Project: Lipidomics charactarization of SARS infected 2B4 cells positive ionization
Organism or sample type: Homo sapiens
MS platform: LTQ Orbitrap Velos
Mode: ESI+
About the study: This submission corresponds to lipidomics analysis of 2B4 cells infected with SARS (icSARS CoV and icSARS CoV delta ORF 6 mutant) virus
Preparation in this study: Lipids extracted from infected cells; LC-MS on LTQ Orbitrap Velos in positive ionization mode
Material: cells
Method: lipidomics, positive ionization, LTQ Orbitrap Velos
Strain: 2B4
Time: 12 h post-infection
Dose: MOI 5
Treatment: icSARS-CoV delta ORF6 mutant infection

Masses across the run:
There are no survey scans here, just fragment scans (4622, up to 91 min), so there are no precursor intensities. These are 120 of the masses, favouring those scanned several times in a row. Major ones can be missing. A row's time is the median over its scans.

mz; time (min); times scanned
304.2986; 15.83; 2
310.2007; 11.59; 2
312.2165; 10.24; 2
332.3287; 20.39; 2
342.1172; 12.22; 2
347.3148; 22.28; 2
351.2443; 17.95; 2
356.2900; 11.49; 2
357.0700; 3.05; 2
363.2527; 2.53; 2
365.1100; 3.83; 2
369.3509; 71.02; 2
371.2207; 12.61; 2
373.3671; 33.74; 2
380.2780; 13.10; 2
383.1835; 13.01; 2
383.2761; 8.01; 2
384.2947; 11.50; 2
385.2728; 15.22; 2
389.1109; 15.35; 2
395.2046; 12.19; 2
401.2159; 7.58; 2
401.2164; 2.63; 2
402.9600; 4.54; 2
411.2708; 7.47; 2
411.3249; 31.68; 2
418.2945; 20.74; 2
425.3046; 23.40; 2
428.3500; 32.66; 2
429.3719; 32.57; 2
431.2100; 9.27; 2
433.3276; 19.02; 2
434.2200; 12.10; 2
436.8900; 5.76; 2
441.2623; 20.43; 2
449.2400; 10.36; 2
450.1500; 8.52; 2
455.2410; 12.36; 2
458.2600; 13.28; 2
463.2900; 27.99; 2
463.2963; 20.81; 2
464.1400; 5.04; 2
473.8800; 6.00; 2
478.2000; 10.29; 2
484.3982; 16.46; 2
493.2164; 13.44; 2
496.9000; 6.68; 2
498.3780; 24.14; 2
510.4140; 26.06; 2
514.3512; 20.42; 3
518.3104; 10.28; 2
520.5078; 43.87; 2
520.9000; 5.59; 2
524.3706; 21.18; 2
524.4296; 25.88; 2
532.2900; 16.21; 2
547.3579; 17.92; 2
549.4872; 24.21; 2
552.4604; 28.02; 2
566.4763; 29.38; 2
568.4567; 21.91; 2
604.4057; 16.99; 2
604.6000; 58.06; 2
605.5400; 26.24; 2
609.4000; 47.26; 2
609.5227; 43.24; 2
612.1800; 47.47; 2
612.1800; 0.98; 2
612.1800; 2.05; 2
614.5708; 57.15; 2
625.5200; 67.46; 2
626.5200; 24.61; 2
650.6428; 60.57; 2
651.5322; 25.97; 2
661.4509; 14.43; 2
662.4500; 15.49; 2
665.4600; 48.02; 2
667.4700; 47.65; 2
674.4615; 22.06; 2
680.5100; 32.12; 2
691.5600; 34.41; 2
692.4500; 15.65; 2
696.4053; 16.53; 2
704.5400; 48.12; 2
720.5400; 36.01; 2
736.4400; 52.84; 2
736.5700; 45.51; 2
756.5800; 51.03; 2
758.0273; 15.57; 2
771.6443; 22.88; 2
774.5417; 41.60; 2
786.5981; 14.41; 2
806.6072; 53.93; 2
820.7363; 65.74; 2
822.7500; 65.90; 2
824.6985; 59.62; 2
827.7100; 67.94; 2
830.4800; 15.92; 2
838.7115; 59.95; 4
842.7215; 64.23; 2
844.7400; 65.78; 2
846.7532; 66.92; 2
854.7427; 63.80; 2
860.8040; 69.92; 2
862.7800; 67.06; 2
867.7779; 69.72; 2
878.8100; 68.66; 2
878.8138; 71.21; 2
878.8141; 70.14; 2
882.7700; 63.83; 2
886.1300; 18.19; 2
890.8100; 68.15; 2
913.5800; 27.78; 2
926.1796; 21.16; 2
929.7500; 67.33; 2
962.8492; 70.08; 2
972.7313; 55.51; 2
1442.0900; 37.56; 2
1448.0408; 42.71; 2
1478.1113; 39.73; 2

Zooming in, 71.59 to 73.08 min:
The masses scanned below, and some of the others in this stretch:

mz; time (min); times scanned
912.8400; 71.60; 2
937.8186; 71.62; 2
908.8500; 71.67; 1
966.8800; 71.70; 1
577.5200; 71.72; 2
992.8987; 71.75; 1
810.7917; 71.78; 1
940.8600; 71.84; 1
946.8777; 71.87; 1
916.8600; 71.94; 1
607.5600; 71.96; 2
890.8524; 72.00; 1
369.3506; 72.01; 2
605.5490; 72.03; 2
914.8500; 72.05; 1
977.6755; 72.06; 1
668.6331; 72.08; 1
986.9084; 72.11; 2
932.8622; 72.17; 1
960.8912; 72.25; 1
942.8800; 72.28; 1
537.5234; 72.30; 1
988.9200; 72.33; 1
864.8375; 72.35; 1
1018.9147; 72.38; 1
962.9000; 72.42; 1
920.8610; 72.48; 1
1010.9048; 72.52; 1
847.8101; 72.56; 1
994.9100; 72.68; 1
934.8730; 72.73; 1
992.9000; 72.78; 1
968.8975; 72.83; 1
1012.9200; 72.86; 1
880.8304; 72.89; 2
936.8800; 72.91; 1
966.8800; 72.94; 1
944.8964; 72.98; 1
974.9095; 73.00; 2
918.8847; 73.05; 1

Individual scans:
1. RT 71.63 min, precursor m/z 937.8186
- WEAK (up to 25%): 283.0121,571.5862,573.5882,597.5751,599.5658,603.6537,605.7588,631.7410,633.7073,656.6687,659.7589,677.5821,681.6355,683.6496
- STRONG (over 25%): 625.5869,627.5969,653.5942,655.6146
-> Best ion formula, uncertain: C59H110NaO6+. A better scan would help confirm this.

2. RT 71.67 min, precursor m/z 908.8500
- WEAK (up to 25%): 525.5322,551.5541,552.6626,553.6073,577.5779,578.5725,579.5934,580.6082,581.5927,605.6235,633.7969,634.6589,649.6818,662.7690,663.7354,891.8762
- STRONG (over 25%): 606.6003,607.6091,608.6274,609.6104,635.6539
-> Best ion formula, uncertain: C57H112NO6+. The selected precursor is its M+2 isotope peak.

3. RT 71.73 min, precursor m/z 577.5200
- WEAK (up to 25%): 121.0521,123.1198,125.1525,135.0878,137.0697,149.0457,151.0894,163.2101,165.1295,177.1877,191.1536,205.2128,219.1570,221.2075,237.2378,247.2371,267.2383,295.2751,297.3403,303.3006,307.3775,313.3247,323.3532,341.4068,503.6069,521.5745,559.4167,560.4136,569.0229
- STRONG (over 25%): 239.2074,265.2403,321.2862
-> The ion is C37H69O4+. A better scan would help confirm this. Some main peaks are unassigned, so the spectrum may be mixed.

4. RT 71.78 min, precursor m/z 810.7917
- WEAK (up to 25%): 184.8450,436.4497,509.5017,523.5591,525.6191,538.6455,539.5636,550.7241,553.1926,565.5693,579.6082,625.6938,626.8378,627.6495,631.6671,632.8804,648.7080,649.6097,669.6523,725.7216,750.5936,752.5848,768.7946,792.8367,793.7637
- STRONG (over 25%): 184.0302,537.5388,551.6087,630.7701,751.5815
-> Best ion formula, uncertain: C51H104NO5+. A better scan would help confirm this. Some main peaks are unassigned, so the spectrum may be mixed.

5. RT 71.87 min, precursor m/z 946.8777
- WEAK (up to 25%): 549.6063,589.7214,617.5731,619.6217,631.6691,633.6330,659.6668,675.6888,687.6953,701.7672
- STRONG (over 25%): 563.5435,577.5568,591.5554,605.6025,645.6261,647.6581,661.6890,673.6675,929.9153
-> Best ion formula, uncertain: C60H116NO6+.

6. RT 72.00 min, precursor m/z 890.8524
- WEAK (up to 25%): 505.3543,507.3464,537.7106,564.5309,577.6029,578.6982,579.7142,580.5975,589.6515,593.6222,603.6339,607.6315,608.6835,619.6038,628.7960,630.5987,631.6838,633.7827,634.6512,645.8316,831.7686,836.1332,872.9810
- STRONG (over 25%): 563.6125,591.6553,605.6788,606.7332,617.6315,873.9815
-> Best ion formula, uncertain: C57H112NO5+.

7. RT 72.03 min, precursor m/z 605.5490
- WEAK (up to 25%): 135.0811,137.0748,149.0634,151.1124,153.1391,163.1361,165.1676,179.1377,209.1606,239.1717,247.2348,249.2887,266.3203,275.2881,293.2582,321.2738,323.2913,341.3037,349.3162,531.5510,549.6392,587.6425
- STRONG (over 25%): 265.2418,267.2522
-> The ion is C39H73O4+. A better scan would help confirm this. Some main peaks are unassigned, so the spectrum may be mixed.

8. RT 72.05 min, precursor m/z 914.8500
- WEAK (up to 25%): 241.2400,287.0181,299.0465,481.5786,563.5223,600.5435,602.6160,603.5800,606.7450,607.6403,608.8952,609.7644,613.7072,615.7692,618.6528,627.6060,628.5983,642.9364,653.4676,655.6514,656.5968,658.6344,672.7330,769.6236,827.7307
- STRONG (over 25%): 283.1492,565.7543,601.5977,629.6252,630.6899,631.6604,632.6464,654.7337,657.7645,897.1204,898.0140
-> Best ion formula, uncertain: C59H112NO5+.

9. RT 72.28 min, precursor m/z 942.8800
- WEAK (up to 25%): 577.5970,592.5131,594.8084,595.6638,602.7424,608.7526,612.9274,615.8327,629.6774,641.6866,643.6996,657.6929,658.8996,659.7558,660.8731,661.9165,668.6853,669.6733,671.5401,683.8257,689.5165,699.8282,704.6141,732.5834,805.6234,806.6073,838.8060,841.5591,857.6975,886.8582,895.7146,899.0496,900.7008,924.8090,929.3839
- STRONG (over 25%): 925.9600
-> Best ion formula, uncertain: C61H116NO5+. Another ion of the same compound would help confirm this. Some main peaks are unassigned, so the spectrum may be mixed.

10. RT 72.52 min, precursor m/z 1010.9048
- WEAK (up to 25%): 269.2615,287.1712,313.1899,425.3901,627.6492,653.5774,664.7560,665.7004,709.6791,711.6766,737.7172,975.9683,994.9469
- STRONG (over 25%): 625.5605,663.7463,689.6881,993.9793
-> Best ion formula, uncertain: C65H120NO6+. A better scan would help confirm this.

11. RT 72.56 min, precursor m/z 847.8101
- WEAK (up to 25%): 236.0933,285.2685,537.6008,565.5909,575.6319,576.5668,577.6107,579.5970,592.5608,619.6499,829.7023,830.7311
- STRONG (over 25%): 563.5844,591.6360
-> Best ion formula, uncertain: C55H107O5+. A better scan would help confirm this. Some main peaks are unassigned, so the spectrum may be mixed.

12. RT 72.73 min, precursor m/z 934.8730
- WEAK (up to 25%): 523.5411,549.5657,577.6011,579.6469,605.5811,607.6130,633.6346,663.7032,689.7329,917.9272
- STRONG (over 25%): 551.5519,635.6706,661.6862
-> Best ion formula, uncertain: C59H116NO6+. A better scan would help confirm this.

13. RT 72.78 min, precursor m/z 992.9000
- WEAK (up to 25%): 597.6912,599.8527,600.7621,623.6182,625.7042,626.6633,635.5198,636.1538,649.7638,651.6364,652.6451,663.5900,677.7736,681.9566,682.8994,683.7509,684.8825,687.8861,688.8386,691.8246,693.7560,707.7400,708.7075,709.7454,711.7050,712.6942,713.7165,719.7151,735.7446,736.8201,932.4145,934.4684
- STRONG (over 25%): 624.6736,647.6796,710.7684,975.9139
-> Best ion formula, uncertain: C65H118NO5+. A better scan would help confirm this.

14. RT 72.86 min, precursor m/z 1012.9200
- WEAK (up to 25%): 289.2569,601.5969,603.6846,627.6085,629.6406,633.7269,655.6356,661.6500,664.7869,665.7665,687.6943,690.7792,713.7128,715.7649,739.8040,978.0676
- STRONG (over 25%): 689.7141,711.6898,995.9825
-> Best ion formula, uncertain: C65H122NO6+. A better scan would help confirm this.

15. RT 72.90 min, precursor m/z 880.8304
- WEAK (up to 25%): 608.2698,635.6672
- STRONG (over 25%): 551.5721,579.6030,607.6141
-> Best ion formula, uncertain: C55H110NO6+. A better scan would help confirm this.

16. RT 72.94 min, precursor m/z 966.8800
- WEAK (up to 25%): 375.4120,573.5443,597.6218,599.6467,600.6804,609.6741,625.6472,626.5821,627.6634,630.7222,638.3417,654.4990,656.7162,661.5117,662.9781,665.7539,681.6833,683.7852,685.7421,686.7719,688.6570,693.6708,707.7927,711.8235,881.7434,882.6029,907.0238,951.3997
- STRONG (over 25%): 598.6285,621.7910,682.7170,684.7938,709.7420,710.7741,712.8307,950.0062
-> Best ion formula, uncertain: C61H117NNaO5+. Another ion of the same compound would help confirm this.

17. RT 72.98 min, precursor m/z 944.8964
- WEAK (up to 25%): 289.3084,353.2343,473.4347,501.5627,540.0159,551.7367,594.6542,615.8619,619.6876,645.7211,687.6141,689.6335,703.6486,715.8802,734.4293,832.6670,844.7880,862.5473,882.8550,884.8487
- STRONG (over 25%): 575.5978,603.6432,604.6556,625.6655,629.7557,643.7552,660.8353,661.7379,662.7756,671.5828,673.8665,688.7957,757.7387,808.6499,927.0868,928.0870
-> Best ion formula, uncertain: C61H118NO5+. A better scan would help confirm this.

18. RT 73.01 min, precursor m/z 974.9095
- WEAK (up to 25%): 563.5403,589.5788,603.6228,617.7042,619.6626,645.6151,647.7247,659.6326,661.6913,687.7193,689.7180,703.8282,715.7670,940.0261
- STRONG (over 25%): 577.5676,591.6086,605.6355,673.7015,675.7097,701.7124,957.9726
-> Best ion formula, uncertain: C62H120NO6+.

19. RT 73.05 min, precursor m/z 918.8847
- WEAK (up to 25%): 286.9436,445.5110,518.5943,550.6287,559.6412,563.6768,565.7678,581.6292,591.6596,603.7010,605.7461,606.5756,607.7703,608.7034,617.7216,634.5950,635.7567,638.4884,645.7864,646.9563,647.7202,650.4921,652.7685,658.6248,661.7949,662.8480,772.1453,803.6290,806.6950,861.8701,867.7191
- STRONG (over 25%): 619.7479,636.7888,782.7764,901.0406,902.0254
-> Best ion formula, uncertain: C59H116NO5+. A better scan would help confirm this.

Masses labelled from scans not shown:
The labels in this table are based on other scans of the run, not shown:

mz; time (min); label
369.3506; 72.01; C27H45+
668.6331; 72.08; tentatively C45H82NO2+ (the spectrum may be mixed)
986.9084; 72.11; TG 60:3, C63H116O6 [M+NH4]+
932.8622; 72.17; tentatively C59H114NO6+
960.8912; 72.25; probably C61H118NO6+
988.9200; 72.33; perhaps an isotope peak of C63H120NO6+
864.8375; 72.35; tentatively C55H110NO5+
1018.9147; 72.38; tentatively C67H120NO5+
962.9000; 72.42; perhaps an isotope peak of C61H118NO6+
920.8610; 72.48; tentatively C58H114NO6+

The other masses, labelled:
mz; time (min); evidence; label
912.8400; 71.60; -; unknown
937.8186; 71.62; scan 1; tentatively C59H110NaO6+
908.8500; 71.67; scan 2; perhaps an isotope peak of C57H112NO6+
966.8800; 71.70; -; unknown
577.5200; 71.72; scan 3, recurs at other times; probably C37H69O4+ (the spectrum may be mixed) (perhaps background, or a peak's tail)
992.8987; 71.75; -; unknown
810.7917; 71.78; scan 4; tentatively C51H104NO5+ (the spectrum may be mixed)
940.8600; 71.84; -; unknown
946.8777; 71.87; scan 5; tentatively C60H116NO6+
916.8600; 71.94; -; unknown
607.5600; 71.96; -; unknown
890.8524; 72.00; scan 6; tentatively C57H112NO5+
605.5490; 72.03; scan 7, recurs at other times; probably C39H73O4+ (the spectrum may be mixed) (perhaps background, or a peak's tail)
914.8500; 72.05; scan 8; tentatively C59H112NO5+
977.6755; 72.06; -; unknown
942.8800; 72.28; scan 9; tentatively C61H116NO5+ (the spectrum may be mixed)
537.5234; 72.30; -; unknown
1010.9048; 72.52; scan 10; tentatively C65H120NO6+
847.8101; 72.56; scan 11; tentatively C55H107O5+ (the spectrum may be mixed)
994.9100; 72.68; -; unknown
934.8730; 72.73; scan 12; tentatively C59H116NO6+
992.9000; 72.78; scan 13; tentatively C65H118NO5+
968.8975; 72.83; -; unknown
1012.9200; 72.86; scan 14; tentatively C65H122NO6+
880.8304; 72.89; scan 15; tentatively C55H110NO6+
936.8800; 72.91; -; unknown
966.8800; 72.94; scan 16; tentatively C61H117NNaO5+
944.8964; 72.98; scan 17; tentatively C61H118NO5+
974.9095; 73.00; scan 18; tentatively C62H120NO6+
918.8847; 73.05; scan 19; tentatively C59H116NO5+